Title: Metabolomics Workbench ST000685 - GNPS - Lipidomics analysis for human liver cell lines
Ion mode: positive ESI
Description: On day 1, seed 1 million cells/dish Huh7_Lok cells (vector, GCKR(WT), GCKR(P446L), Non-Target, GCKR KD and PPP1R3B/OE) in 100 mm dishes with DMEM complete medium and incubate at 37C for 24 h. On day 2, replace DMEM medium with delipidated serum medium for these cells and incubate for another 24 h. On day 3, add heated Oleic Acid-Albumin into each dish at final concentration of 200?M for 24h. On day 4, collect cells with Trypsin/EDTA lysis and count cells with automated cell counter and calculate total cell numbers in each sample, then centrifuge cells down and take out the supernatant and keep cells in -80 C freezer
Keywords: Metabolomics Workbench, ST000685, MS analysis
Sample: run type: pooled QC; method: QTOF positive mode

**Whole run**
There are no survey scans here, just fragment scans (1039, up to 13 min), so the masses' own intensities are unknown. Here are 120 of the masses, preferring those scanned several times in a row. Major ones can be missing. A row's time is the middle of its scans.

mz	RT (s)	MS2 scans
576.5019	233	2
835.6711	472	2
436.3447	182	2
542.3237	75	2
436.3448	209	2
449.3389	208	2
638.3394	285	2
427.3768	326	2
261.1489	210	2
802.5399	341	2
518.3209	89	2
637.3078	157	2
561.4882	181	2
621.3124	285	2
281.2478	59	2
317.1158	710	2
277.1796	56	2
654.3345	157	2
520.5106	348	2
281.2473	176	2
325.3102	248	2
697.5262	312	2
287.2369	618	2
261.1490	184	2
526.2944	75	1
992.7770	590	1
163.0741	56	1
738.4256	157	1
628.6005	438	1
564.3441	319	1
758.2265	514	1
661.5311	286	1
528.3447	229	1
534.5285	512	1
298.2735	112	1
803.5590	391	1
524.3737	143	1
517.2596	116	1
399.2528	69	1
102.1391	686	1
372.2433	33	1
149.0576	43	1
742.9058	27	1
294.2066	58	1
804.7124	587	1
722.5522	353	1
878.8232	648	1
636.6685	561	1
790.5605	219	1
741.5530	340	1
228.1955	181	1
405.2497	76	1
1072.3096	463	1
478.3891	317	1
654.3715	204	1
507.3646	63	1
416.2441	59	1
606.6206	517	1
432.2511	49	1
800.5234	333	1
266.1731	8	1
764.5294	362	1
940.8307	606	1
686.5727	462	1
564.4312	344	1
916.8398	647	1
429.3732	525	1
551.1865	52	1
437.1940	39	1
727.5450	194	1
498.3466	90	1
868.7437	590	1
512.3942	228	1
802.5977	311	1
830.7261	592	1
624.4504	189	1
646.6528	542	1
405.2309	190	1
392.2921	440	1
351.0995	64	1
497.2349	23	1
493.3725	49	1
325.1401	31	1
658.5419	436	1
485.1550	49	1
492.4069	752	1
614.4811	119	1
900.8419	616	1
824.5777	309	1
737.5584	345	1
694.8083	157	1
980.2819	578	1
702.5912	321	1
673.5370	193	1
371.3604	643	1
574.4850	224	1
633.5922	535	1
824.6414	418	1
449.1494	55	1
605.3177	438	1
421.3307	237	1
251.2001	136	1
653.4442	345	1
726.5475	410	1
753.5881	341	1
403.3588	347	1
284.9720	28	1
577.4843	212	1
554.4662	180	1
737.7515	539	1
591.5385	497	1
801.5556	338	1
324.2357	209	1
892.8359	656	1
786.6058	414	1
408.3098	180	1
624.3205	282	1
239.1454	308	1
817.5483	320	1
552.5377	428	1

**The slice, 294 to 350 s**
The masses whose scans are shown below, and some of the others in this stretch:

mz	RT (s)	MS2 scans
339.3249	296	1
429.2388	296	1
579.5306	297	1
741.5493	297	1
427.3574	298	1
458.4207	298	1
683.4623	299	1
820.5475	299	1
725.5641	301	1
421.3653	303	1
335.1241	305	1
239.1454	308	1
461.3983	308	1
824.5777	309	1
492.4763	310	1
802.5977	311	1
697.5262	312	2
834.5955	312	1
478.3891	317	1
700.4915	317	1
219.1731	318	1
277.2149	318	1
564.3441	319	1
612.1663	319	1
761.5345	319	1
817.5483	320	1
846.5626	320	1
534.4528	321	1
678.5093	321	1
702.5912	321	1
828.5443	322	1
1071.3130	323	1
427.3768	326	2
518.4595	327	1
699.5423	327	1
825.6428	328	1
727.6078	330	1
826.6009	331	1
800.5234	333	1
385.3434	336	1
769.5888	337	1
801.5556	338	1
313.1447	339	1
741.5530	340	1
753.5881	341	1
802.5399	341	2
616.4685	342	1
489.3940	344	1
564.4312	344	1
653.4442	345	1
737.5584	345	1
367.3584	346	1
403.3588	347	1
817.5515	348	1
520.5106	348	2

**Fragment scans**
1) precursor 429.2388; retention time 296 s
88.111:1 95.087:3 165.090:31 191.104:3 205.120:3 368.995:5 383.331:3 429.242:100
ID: Ion formula probably C24H33N2O5+.
Peak formulas, by exact mass: 88.111 C5H14N+ | 95.087 C7H11+ | 165.090 C10H13O2+ | 205.120 C8H17N2O4+ | 429.242 precursor

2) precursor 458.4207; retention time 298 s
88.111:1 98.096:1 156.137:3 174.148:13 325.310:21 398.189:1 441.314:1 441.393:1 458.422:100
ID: Composition C27H56NO4+; not identified further.
Peak formulas, by exact mass: 88.111 C5H14N+ | 98.096 C6H12N+ | 156.137 C9H18NO+ | 174.148 C9H20NO2+ | 325.310 C21H41O2+ | 441.393 C27H53O4+ | 458.422 precursor

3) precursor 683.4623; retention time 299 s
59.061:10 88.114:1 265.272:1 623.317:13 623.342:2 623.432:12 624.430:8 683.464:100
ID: Mass differences fit C2H4O2 to 623.432. Fragments with one fitting formula: 59.061 C2H7N2+. Formula: undetermined. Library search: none.

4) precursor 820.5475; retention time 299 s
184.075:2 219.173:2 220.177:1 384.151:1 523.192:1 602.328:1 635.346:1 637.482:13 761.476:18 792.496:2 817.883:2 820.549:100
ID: C44H80NNaO9P+; most likely C44H80NO9P as [M+Na]+. No structure assigned.
Peak formulas, by exact mass: 761.476 C41H71NaO9P+ | 820.549 precursor

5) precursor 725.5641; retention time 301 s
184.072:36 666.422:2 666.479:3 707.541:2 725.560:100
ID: Lipid SM 36:4;O2 (C41H77N2O6P, [M+H]+); chains and positions are not fixed.
Peak formulas, by exact mass: 184.072 C5H15NO4P+ | 666.479 C38H69NO6P+ | 707.541 C41H76N2O5P+ | 725.560 precursor

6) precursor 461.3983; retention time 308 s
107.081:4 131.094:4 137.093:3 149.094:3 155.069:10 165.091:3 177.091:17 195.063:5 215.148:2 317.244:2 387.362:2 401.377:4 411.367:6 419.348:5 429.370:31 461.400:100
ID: C30H53O3+; most likely C30H52O3 as [M+H]+. No structure assigned.
Chance of each structure for C30H52O3 [M+H]+: COC12OC(C)(CCCC(C)CCCC(C)CCCC(C)C)CCC1=C(C)C(=O)C(C)=C2C: 0.23 | COCc1c(C)c(C)c(O)c2c1OC(C)(CCCC(C)CCCC(C)CCCC(C)C)CC2: 0.11 | COCc1c(C)c2c(c(C)c1O)CCC(C)(CCCC(C)CCCC(C)CCCC(C)C)O2: 0.06 | COC1Cc2c(C)c(O)c(C)c(C)c2OC1(C)CCCC(C)CCCC(C)CCCC(C)C: 0.06 | COC(C)(CCCC(C)CCCC(C)CCCC(C)C)CCC1=C(C)C(=O)C(C)=C(C)C1=O: 0.06 | none of these: 0.48
Peak formulas, by exact mass: 155.069 C8H11O3+ | 165.091 C10H13O2+ | 177.091 C11H13O2+ | 317.244 C21H33O2+ | 387.362 C27H47O+ | 401.377 C28H49O+ | 419.348 C27H47O3+ | 429.370 C29H49O2+ | 461.400 precursor

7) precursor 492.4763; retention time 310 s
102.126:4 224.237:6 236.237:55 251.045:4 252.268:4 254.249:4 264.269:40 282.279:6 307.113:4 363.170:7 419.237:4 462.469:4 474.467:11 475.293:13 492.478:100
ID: Lipid Cer 32:1;O2 (C32H63NO3, [M+H-H2O]+); chains and positions are not fixed.
Peak formulas, by exact mass: 102.126 C6H16N+ | 224.237 C15H30N+ | 236.237 C16H30N+ | 252.268 C17H34N+ | 254.249 C16H32NO+ | 264.269 C18H34N+ | 282.279 C18H36NO+ | 462.469 C31H60NO+ | 474.467 C32H60NO+ | 492.478 precursor

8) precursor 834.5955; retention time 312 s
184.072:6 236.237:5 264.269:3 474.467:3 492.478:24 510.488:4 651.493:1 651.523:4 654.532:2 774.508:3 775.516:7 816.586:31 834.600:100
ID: Tentatively the lipid Hex2Cer 32:1;O2 (C44H83NO13, [M+H]+).
Peak formulas, by exact mass: 236.237 C16H30N+ | 264.269 C18H34N+ | 474.467 C32H60NO+ | 492.478 C32H62NO2+ | 510.488 C32H64NO3+ | 651.523 C39H71O7+ | 654.532 C38H72NO7+ | 775.516 C41H75O13+ | 816.586 C44H82NO12+ | 834.600 precursor

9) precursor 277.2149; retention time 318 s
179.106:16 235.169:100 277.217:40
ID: C18H29O2+; most likely C18H28O2 as [M+H]+. No structure assigned.
Peak formulas, by exact mass: 179.106 C11H15O2+ | 235.169 C15H23O2+ | 277.217 precursor

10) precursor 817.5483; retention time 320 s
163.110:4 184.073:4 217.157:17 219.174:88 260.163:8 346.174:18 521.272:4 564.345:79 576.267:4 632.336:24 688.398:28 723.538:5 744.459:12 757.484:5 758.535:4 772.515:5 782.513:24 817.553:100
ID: C48H73N4O7+; most likely C48H69N3O7 as [M+NH4]+. No structure assigned. Class: Benzene and substituted derivatives.
Chance of each structure for C48H69N3O7 [M+NH4]+: CC(C)(C)c1cc(Cn2c(=O)n(Cc3cc(C(C)(C)C)c(O)c(C(C)(C)C)c3)c(=O)n(C(O)c3cc(C(C)(C)C)c(O)c(C(C)(C)C)c3)c2=O)cc(C(C)(C)C)c1O (in silico): 0.12 | CC(C)(C)c1cc(Cn2c(=O)n(Cc3cc(C(C)(C)C)c(O)c(C(C)(C)C)c3)c(=O)n(Cc3cc(C(C)(C)C)c(O)c(C(C)(C)CO)c3)c2=O)cc(C(C)(C)C)c1O (in silico): 0.04 | none of these: 0.84
Peak formulas, by exact mass: 217.157 C15H21O+ | 219.174 C15H23O+ | 260.163 C16H22NO2+ | 346.174 C18H24N3O4+ | 521.272 C29H37N4O5+ | 564.345 C33H46N3O5+ | 576.267 C32H38N3O7+ | 632.336 C36H46N3O7+ | 688.398 C40H54N3O7+ | 744.459 C44H62N3O7+ | 782.513 C48H68N3O6+ | 817.553 precursor

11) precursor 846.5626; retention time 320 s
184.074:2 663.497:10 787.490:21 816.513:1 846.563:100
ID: Lipid PC 38:5;O (C46H82NO9P, [M+Na]+); chains and positions are not fixed.
Peak formulas, by exact mass: 787.490 C43H73NaO9P+ | 816.513 C44H76NNaO9P+ | 846.563 precursor

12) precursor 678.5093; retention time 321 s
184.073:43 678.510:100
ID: [M+H]+ of PC 28:0, C36H72NO8P (rule-based lipid annotation). Only the total of carbons and double bonds is known.
Peak formulas, by exact mass: 184.073 C5H15NO4P+ | 678.510 precursor

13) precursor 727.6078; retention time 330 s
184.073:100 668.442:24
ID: Likely the lipid SM 37:1;O2 (C42H85N2O6P, [M+H-H2O]+).
Peak formulas, by exact mass: 184.073 C5H15NO4P+

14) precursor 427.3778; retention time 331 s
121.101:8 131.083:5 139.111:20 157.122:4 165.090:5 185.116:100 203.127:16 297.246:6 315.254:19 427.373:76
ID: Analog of Bis(2-ethylhexyl) nonanedioate (CCCCC(CC)COC(=O)CCCCCCCC(=O)OCC(CC)CCCC); mass difference +14.0157, +CH2. Ion C26H51O4+, neutral C26H50O4. Treat the relationship as a lead only.
Peak formulas, by exact mass: 121.101 C9H13+ | 139.111 C9H15O+ | 157.122 C9H17O2+ | 185.116 C10H17O3+ | 427.373 precursor

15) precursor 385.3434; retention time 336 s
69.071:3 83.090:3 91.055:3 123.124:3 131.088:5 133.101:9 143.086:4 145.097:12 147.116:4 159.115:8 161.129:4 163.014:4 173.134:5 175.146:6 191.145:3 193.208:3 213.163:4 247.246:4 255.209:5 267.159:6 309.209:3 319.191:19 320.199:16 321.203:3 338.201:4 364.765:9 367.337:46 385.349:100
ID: Fragments with one fitting formula: 143.086 C11H11+, 91.055 C7H7+, 69.071 C5H9+. Formula: undetermined. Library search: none.

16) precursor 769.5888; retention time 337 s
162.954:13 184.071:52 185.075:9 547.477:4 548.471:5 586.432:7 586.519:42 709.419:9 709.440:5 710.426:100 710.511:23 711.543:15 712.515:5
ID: Ion formula probably C41H83N2NaO7P+. This ion alone may not settle the call.
Peak formulas, by exact mass: 548.471 C34H62NO4+ | 710.511 C38H74NNaO7P+

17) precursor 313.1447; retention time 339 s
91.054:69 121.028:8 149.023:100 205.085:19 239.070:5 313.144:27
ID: Tentatively Benzyl butyl phthalate, CCCCOC(=O)c1ccccc1C(=O)OCc1ccccc1 or a related isomer (C19H20O4, [M+H]+). Class: Benzene and substituted derivatives.
Peak formulas, by exact mass: 91.054 C7H7+ | 121.028 C7H5O2+ | 149.023 C8H5O3+ | 205.085 C12H13O3+ | 239.070 C15H11O3+ | 313.144 precursor

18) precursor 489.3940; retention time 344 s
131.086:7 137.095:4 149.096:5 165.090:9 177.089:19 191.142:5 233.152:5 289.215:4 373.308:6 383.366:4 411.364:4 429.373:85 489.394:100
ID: Composition C31H53O4+; not identified further.
Peak formulas, by exact mass: 131.086 C10H11+ | 137.095 C9H13O+ | 149.096 C10H13O+ | 165.090 C10H13O2+ | 177.089 C11H13O2+ | 191.142 C13H19O+ | 233.152 C15H21O2+ | 289.215 C19H29O2+ | 373.308 C25H41O2+ | 383.366 C28H47+ | 411.364 C29H47O+ | 429.373 C29H49O2+ | 489.394 precursor

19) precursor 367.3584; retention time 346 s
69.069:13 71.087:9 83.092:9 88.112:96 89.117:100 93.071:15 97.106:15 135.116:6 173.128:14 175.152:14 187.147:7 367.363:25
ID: Fragments with one fitting formula: 93.071 C7H9+, 88.112 C5H14N+, 71.087 C5H11+, 69.069 C5H9+. Formula: undetermined. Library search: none.

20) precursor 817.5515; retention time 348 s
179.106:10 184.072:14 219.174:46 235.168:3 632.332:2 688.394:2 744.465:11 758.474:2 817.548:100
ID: Composition C48H73N4O7+; not identified further. Class: Benzene and substituted derivatives.
Chance of each structure for C48H69N3O7 [M+NH4]+: CC(C)(C)c1cc(Cn2c(=O)n(Cc3cc(C(C)(C)C)c(O)c(C(C)(C)C)c3)c(=O)n(Cc3cc(C(C)(C)C)c(O)c(C(C)(C)CO)c3)c2=O)cc(C(C)(C)C)c1O (in silico): 0.08 | CC(C)(C)c1cc(Cn2c(=O)n(Cc3cc(C(C)(C)C)c(O)c(C(C)(C)C)c3)c(=O)n(Cc3cc(C(C)(C)C)c(O)c(C(C)(C)C)c3O)c2=O)cc(C(C)(C)C)c1O (in silico): 0.06 | none of these: 0.86
Peak formulas, by exact mass: 179.106 C11H15O2+ | 184.072 C7H10N3O3+ | 219.174 C15H23O+ | 235.168 C15H23O2+ | 632.332 C36H46N3O7+ | 688.394 C40H54N3O7+ | 758.474 C45H64N3O7+ | 817.548 precursor

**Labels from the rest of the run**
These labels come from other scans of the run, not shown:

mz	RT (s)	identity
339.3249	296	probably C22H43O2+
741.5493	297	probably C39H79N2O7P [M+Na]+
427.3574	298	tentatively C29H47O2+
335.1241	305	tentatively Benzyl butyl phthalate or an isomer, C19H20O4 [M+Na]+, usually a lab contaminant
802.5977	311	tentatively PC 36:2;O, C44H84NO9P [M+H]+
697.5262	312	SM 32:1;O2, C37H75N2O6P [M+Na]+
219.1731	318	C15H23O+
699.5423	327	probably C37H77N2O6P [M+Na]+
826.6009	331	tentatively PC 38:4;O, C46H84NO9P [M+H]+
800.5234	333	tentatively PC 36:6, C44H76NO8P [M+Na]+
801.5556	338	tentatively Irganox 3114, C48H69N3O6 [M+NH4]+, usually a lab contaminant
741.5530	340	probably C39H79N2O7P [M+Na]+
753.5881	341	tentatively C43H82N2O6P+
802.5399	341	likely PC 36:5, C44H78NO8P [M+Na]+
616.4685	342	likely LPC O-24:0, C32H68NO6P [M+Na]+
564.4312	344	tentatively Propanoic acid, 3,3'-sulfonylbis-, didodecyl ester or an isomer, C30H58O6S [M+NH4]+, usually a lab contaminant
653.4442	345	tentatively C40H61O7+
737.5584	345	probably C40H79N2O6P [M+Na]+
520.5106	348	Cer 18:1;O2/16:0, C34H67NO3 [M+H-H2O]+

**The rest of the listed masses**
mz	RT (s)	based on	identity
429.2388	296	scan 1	tentatively C24H33N2O5+
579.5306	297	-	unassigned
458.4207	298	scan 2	C27H56NO4+
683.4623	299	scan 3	unassigned
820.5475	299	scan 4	probably C44H80NO9P [M+Na]+
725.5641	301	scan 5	SM 36:4;O2, C41H77N2O6P [M+H]+
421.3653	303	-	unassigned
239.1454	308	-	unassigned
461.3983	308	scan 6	probably C30H52O3 [M+H]+
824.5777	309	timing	probably [M+Na]+ of the molecule that gives 802.5977 (tentatively PC 36:2;O)
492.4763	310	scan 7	Cer 32:1;O2, C32H63NO3 [M+H-H2O]+
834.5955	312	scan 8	tentatively Hex2Cer 32:1;O2, C44H83NO13 [M+H]+
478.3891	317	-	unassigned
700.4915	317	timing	probably [M+Na]+ of the molecule that gives 678.5093 (PC 28:0)
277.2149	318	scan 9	probably C18H28O2 [M+H]+
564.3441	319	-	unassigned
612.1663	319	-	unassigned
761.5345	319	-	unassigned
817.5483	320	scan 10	probably C48H69N3O7 [M+NH4]+
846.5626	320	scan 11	PC 38:5;O, C46H82NO9P [M+Na]+
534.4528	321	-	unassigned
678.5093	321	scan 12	PC 28:0, C36H72NO8P [M+H]+
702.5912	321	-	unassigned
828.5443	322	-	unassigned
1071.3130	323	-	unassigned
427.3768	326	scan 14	C26H51O4+
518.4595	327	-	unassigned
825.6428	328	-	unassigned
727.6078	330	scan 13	likely SM 37:1;O2, C42H85N2O6P [M+H-H2O]+
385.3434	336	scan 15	unassigned
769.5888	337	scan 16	tentatively C41H83N2NaO7P+
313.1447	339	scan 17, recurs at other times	tentatively Benzyl butyl phthalate or an isomer, C19H20O4 [M+H]+, usually a lab contaminant (perhaps background, or a peak's tail)
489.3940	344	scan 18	C31H53O4+
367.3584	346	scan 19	unassigned
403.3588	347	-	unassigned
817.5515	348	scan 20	C48H73N4O7+

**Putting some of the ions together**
- At 311 s, 2 masses probably come from one molecule, tentatively PC 36:2;O (C44H84NO9P): 802.5977 [M+H]+ and 824.5777 [M+Na]+.
- At 321 s, 2 masses probably come from one molecule, PC 28:0 (C36H72NO8P): 678.5093 [M+H]+ and 700.4915 [M+Na]+.